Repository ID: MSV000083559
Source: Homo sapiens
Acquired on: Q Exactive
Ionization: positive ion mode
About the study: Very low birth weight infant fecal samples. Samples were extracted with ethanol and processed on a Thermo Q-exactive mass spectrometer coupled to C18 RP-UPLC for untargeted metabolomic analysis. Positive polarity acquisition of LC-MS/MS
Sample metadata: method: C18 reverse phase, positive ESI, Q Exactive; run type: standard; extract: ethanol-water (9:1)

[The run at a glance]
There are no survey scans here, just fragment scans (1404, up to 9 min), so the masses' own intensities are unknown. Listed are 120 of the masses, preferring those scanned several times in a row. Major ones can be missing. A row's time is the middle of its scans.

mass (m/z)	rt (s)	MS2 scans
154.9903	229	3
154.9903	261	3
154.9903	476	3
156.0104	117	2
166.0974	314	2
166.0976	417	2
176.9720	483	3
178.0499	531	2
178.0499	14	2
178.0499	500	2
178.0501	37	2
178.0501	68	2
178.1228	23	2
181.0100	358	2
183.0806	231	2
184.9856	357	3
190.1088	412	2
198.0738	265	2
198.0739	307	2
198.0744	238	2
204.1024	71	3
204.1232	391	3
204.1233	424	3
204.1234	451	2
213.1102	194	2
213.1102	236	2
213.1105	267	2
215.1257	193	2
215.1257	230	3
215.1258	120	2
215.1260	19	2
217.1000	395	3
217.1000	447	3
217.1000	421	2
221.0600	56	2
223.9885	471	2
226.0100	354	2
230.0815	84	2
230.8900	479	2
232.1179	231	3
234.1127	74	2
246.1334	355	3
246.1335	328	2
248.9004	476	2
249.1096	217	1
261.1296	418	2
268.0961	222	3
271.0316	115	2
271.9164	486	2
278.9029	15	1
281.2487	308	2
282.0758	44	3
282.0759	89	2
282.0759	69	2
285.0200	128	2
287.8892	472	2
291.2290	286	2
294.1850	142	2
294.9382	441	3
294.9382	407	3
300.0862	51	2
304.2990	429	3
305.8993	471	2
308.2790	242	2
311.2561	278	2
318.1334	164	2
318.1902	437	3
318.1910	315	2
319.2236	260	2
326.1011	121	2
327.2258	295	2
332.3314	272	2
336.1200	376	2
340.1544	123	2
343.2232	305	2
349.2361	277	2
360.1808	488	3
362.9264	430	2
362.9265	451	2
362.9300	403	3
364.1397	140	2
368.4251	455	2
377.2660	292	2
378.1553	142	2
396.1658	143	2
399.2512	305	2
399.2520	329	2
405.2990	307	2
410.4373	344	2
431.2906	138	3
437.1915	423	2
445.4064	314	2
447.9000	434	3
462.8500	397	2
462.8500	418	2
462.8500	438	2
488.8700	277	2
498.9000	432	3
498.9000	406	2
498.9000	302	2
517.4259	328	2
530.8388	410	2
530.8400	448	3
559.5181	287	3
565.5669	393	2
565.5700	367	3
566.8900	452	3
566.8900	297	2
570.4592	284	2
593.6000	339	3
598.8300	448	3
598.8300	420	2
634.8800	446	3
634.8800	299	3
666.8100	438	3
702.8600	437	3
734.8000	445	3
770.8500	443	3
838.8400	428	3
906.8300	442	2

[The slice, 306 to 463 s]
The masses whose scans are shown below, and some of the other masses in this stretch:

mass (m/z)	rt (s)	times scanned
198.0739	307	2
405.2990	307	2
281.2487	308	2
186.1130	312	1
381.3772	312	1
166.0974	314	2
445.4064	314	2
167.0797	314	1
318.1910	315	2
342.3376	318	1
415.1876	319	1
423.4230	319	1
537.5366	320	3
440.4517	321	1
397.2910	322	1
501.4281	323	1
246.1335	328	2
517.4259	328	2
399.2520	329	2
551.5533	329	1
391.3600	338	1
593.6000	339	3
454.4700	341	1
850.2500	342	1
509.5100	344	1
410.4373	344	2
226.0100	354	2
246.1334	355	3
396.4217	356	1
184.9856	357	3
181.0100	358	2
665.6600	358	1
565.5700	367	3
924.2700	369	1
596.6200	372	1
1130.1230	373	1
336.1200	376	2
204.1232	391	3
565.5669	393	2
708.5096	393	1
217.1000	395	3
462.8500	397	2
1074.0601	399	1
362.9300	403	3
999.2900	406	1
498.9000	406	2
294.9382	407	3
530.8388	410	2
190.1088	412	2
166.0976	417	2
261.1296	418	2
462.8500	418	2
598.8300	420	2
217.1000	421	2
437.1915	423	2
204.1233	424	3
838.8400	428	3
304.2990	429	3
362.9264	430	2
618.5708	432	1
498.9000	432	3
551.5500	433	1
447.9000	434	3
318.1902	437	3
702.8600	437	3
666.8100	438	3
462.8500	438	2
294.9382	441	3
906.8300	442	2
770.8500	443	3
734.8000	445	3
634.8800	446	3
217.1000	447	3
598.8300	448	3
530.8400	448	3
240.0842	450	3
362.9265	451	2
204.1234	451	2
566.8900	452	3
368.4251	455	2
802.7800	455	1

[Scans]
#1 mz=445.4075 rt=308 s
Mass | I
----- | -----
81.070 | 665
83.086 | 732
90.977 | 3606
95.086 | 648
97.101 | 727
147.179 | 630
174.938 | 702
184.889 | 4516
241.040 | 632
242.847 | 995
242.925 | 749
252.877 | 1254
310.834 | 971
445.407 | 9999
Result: By mass alone: 97.101 C7H13+, 95.086 C7H11+, 83.086 C6H11+, 81.070 C6H9+.

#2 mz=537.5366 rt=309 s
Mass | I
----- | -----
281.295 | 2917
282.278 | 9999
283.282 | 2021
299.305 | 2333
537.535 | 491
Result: Tentatively N-[2-(hexadecanoylamino)ethyl]hexadecanamide, CCCCCCCCCCCCCCCC(=O)NCCNC(=O)CCCCCCCCCCCCCCC or a related isomer (C34H68N2O2, [M+H]+). Likely class: Fatty Acyls.
Annotated peaks:
  537.535 precursor
  299.305 C18H39N2O+
  282.278 C18H36NO+
  281.295 C18H37N2+

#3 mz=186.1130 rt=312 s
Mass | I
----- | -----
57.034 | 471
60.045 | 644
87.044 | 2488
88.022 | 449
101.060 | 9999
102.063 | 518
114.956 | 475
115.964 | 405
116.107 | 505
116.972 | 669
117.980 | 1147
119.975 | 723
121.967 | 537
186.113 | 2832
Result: Ion formula probably C9H16NO3+.
Annotated peaks:
  186.113 precursor
  116.107 C6H14NO+
  101.060 C5H9O2+
  87.044 C4H7O2+
  60.045 C2H6NO+
  57.034 C3H5O+

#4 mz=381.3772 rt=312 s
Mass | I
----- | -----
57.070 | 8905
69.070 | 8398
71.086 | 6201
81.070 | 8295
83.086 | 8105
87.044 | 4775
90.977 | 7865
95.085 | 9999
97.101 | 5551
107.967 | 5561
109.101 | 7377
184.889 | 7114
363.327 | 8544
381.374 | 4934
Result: By mass alone: 109.101 C8H13+, 97.101 C7H13+, 95.085 C7H11+, 87.044 C4H7O2+, 83.086 C6H11+, 81.070 C6H9+, 71.086 C5H11+, 69.070 C5H9+, 57.070 C4H9+.

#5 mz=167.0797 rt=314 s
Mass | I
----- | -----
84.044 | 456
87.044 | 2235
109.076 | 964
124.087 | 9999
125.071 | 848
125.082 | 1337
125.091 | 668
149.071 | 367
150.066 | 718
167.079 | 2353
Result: By mass alone: 109.076 C6H9N2+, 87.044 C4H7O2+.

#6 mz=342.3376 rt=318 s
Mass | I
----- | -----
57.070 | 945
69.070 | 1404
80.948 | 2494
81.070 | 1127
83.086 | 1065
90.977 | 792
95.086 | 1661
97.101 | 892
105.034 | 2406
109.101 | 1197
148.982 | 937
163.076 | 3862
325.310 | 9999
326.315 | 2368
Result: Ion formula C21H44NO2+; adduct and structure open.
Annotated peaks:
  325.310 C21H41O2+
  109.101 C8H13+
  97.101 C7H13+
  95.086 C7H11+
  83.086 C6H11+
  81.070 C6H9+
  69.070 C5H9+
  57.070 C4H9+

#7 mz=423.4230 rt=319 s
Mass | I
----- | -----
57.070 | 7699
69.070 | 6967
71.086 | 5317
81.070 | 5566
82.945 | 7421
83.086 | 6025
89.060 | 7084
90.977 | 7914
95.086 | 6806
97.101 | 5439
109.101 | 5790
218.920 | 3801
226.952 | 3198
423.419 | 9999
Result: By mass alone: 109.101 C8H13+, 97.101 C7H13+, 95.086 C7H11+, 89.060 C4H9O2+, 83.086 C6H11+, 81.070 C6H9+, 71.086 C5H11+, 69.070 C5H9+, 57.070 C4H9+. Often a marker: 89.060 (polyethylene glycol unit); isomers are possible.

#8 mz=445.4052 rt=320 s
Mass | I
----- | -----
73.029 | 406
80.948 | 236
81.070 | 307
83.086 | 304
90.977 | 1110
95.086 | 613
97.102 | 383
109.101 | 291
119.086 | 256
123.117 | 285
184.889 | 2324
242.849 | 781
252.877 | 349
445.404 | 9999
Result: By mass alone: 123.117 C9H15+, 119.086 C9H11+, 109.101 C8H13+, 97.102 C7H13+, 95.086 C7H11+, 83.086 C6H11+, 81.070 C6H9+, 73.029 C3H5O2+.

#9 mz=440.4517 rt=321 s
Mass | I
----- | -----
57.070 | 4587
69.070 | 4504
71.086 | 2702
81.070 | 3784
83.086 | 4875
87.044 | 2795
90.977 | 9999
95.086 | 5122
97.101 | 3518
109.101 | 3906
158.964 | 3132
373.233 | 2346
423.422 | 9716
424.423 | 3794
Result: By mass alone: 109.101 C8H13+, 97.101 C7H13+, 95.086 C7H11+, 87.044 C4H7O2+, 83.086 C6H11+, 81.070 C6H9+, 71.086 C5H11+, 69.070 C5H9+, 57.070 C4H9+.

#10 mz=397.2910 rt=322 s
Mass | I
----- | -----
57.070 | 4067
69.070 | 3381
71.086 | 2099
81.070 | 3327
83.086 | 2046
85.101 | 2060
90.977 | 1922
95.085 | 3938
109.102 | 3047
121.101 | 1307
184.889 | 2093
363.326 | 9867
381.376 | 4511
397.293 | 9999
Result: Ion formula probably C21H42NaO5+. Another ion of the same compound would help confirm this.
Annotated peaks:
  397.293 precursor
  121.101 C9H13+
  109.102 C8H13+
  95.085 C7H11+
  85.101 C6H13+
  83.086 C6H11+
  81.070 C6H9+
  71.086 C5H11+
  69.070 C5H9+
  57.070 C4H9+

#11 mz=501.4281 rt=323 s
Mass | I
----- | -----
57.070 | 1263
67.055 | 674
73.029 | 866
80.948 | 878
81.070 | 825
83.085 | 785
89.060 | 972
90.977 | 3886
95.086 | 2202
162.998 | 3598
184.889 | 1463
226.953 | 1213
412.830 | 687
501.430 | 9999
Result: By mass alone: 95.086 C7H11+, 89.060 C4H9O2+, 83.085 C6H11+, 81.070 C6H9+, 73.029 C3H5O2+, 67.055 C5H7+, 57.070 C4H9+. Often a marker: 89.060 (polyethylene glycol unit); isomers are possible.

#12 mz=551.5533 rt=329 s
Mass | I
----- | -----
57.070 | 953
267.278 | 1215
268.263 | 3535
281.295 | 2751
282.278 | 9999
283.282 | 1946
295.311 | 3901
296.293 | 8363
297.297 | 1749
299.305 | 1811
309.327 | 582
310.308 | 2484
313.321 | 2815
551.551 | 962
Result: Tentatively N-[2-(hexadecanoylamino)ethyl]heptadecanamide, CCCCCCCCCCCCCCCCC(=O)NCCNC(=O)CCCCCCCCCCCCCCC or a related isomer (C35H70N2O2, [M+H]+).
Annotated peaks:
  551.551 precursor
  313.321 C19H41N2O+
  309.327 C20H41N2+
  299.305 C18H39N2O+
  295.311 C19H39N2+
  282.278 C18H36NO+
  281.295 C18H37N2+
  268.263 C17H34NO+
  267.278 C17H35N2+
  57.070 C4H9+
Ranked candidates for C35H70N2O2 [M+H]+:
  N-[2-(hexadecanoylamino)ethyl]heptadecanamide, CCCCCCCCCCCCCCCCC(=O)NCCNC(=O)CCCCCCCCCCCCCCC, p=0.34
  N-[3-(hexadecanoylamino)propyl]hexadecanamide, CCCCCCCCCCCCCCCC(=O)NCCCNC(=O)CCCCCCCCCCCCCCC, p=0.08
  other, p=0.58

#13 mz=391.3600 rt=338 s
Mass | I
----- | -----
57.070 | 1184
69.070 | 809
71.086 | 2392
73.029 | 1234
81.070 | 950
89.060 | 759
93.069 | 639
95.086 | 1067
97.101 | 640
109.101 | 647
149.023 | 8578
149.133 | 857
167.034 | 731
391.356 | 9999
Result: By mass alone: 149.133 C11H17+, 109.101 C8H13+, 97.101 C7H13+, 95.086 C7H11+, 93.069 C7H9+, 89.060 C4H9O2+, 81.070 C6H9+, 73.029 C3H5O2+, 71.086 C5H11+, 69.070 C5H9+, 57.070 C4H9+.

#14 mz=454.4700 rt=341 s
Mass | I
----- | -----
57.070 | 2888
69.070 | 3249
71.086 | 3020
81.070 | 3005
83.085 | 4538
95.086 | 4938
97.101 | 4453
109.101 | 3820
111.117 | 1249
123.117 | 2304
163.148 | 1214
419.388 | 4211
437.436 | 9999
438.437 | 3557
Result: By mass alone: 163.148 C12H19+, 123.117 C9H15+, 111.117 C8H15+, 109.101 C8H13+, 97.101 C7H13+, 95.086 C7H11+, 83.085 C6H11+, 81.070 C6H9+, 71.086 C5H11+, 69.070 C5H9+, 57.070 C4H9+.

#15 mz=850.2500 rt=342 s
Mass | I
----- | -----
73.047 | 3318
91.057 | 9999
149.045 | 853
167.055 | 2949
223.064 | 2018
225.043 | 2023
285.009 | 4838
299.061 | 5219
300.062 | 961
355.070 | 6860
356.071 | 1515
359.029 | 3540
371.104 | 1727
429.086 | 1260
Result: Reads as siloxane background ion.

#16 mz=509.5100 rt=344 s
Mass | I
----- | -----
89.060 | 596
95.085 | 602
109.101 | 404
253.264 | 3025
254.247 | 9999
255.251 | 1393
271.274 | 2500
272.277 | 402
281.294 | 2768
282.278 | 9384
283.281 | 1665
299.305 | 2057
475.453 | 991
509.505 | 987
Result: By mass alone: 95.085 C7H11+, 89.060 C4H9O2+.

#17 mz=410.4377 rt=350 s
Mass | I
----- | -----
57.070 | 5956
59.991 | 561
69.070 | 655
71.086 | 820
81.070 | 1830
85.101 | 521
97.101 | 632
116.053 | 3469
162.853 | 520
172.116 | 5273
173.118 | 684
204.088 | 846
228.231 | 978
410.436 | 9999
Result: By mass alone: 97.101 C7H13+, 85.101 C6H13+, 81.070 C6H9+, 71.086 C5H11+, 69.070 C5H9+, 57.070 C4H9+.

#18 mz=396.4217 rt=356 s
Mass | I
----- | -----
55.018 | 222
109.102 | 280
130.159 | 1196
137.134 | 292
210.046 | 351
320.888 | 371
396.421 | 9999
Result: By mass alone: 130.159 C8H20N+, 109.102 C8H13+, 55.018 C3H3O+.

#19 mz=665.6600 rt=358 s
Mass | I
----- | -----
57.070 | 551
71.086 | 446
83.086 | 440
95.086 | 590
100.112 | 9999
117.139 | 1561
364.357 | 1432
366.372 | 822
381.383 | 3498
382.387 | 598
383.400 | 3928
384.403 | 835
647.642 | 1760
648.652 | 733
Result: Ion C42H85N2O3+, likely [M+H]+ of C42H84N2O3; structure open.
Annotated peaks:
  647.642 C42H83N2O2+
  383.400 C24H51N2O+
  381.383 C24H49N2O+
  366.372 C24H48NO+
  364.357 C24H46NO+
  117.139 C6H17N2+
  100.112 C6H14N+
  95.086 C7H11+
  83.086 C6H11+
  71.086 C5H11+
  57.070 C4H9+
Ranked candidates for C42H84N2O3 [M+H]+:
  CCCCCCCCCCCCCCCCCC(=O)NCCCCCCNC(=O)CCCCCCCCCCC(O)CCCCCC (in silico), p=0.18
  CCCCCCCCCCCCCCCCCC(=O)NCCCCCCNC(=O)CC(O)CCCCCCCCCCCCCCC (in silico), p=0.03
  other, p=0.79

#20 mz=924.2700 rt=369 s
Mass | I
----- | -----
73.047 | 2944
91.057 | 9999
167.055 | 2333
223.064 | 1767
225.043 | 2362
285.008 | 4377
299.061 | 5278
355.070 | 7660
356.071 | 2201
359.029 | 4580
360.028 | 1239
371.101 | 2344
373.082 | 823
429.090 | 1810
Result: Reads as siloxane background ion.

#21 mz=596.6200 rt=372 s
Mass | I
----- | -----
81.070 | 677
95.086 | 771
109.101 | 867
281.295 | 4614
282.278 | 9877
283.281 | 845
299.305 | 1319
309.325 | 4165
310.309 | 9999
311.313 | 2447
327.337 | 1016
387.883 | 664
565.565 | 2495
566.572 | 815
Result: By mass alone: 109.101 C8H13+, 95.086 C7H11+, 81.070 C6H9+.

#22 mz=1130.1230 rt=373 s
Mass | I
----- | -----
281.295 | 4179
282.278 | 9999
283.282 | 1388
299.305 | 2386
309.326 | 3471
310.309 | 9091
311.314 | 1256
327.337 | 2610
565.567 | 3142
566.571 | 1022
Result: Ion formula C72H145N4O4+; adduct and structure open.
Annotated peaks:
  327.337 C20H43N2O+
  309.326 C20H41N2+
  299.305 C18H39N2O+
  281.295 C18H37N2+

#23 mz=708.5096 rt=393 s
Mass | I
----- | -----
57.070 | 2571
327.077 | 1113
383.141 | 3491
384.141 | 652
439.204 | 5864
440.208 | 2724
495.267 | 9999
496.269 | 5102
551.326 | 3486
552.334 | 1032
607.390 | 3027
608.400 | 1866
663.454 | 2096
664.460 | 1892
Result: Neutral losses: C2H7N to 663.454. By mass alone: 57.070 C4H9+.

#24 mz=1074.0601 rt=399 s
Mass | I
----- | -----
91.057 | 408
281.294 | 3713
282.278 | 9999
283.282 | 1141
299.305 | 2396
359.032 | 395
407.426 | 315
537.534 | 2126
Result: Ion formula probably C68H137N4O4+.
Annotated peaks:
  299.305 C18H39N2O+
  281.294 C18H37N2+

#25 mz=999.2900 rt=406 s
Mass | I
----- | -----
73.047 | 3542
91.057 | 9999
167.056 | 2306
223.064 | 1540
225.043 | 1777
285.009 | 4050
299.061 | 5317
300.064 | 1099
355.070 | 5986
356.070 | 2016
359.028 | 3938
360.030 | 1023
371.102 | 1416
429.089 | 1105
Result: Reads as siloxane background ion.

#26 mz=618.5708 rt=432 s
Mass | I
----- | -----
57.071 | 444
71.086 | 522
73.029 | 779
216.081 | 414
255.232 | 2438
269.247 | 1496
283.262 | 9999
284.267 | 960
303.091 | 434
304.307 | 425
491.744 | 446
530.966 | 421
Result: Ion C36H76NO6+, likely [M+NH4]+ of C36H72O6; structure open.
Annotated peaks:
  283.262 C18H35O2+
  269.247 C17H33O2+
  255.232 C16H31O2+
  73.029 C3H5O2+
  71.086 C5H11+
  57.071 C4H9+
Ranked candidates for C36H72O6 [M+NH4]+:
  2-[2-[2-(2-dodecoxyethoxy)ethoxy]ethoxy]ethyl hexadecanoate, CCCCCCCCCCCCCCCC(=O)OCCOCCOCCOCCOCCCCCCCCCCCC, p=0.26
  CCCCCCCCCCCCCCCCCCCCCCCCCCCC(=O)OCCOCCOCCOCCO (in silico), p=0.09
  other, p=0.65

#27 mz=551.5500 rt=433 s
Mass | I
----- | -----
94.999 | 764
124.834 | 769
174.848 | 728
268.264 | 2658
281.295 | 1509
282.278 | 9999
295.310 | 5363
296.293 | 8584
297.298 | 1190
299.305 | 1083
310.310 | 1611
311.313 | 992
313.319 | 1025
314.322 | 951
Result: Tentatively N-[2-(hexadecanoylamino)ethyl]heptadecanamide, CCCCCCCCCCCCCCCCC(=O)NCCNC(=O)CCCCCCCCCCCCCCC or a related isomer (C35H70N2O2, [M+H]+).
Annotated peaks:
  310.310 C20H40NO+
  299.305 C18H39N2O+
  295.310 C19H39N2+
  282.278 C18H36NO+
  281.295 C18H37N2+
  268.264 C17H34NO+
Ranked candidates for C35H70N2O2 [M+H]+:
  N-[2-(hexadecanoylamino)ethyl]heptadecanamide, CCCCCCCCCCCCCCCCC(=O)NCCNC(=O)CCCCCCCCCCCCCCC, p=0.34
  N-[3-(hexadecanoylamino)propyl]hexadecanamide, CCCCCCCCCCCCCCCC(=O)NCCCNC(=O)CCCCCCCCCCCCCCC, p=0.08
  other, p=0.58

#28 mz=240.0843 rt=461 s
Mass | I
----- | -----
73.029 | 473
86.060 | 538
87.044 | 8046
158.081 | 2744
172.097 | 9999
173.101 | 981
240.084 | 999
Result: Ion formula C9H15NNaO5+; adduct and structure open. Another ion of the same compound would help confirm this.
Annotated peaks:
  240.084 precursor
  172.097 C8H14NO3+
  158.081 C7H12NO3+
  87.044 C4H7O2+
  86.060 C4H8NO+
  73.029 C3H5O2+

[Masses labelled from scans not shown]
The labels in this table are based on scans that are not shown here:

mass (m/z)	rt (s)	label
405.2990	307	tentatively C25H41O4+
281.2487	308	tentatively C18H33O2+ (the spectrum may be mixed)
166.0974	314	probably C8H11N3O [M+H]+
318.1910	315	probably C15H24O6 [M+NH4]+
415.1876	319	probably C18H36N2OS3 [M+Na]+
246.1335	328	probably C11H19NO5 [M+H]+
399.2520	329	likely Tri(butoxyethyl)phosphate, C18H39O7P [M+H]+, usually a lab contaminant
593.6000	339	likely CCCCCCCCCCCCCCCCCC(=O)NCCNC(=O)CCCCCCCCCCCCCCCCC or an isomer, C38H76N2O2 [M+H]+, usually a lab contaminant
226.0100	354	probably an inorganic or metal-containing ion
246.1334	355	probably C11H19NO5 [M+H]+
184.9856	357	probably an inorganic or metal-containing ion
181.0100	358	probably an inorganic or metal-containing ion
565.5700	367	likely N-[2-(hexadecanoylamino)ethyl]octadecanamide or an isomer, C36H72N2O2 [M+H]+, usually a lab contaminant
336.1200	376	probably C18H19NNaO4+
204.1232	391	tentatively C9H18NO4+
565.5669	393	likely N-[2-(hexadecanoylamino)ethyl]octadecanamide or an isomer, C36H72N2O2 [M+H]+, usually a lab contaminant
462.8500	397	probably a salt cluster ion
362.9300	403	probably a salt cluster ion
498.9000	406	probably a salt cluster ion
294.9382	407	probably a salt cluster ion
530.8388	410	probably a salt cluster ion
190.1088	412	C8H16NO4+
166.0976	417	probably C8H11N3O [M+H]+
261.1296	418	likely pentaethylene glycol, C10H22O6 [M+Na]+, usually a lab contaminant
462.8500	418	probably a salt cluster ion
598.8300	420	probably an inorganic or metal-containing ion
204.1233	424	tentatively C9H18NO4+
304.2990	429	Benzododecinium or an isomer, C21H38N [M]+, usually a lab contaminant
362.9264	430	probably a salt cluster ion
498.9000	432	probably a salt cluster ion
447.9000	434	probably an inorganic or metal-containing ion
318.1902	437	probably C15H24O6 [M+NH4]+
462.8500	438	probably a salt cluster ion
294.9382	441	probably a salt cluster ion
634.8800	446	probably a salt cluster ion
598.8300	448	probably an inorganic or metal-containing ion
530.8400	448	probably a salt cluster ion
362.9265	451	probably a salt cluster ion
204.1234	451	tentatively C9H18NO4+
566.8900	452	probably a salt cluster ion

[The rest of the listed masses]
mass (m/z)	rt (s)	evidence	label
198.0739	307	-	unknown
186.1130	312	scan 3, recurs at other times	tentatively C9H16NO3+ (perhaps background, or a peak's tail)
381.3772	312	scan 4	unknown
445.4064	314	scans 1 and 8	unknown
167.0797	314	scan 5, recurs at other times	unknown (perhaps background, or a peak's tail)
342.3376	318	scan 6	C21H44NO2+
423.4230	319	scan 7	unknown
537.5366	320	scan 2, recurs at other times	tentatively N-[2-(hexadecanoylamino)ethyl]hexadecanamide or an isomer, C34H68N2O2 [M+H]+, usually a lab contaminant (perhaps background, or a peak's tail)
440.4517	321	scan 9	unknown
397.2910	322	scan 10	tentatively C21H42NaO5+
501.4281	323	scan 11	unknown
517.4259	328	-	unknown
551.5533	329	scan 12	tentatively N-[2-(hexadecanoylamino)ethyl]heptadecanamide or an isomer, C35H70N2O2 [M+H]+, usually a lab contaminant
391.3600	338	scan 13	unknown
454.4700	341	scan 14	unknown
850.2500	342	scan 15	probably a siloxane background ion
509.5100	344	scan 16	unknown
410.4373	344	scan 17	unknown
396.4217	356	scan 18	unknown
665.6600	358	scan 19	probably C42H84N2O3 [M+H]+
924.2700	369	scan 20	probably a siloxane background ion
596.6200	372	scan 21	unknown
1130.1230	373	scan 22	C72H145N4O4+
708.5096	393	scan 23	unknown
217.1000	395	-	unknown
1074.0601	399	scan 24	tentatively C68H137N4O4+
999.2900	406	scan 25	probably a siloxane background ion
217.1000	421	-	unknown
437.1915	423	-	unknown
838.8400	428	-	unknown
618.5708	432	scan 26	probably C36H72O6 [M+NH4]+
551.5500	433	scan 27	tentatively N-[2-(hexadecanoylamino)ethyl]heptadecanamide or an isomer, C35H70N2O2 [M+H]+, usually a lab contaminant
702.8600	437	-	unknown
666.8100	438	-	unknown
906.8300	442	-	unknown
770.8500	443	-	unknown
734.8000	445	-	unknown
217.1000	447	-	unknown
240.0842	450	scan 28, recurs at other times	probably C9H15NNaO5+ (perhaps background, or a peak's tail)
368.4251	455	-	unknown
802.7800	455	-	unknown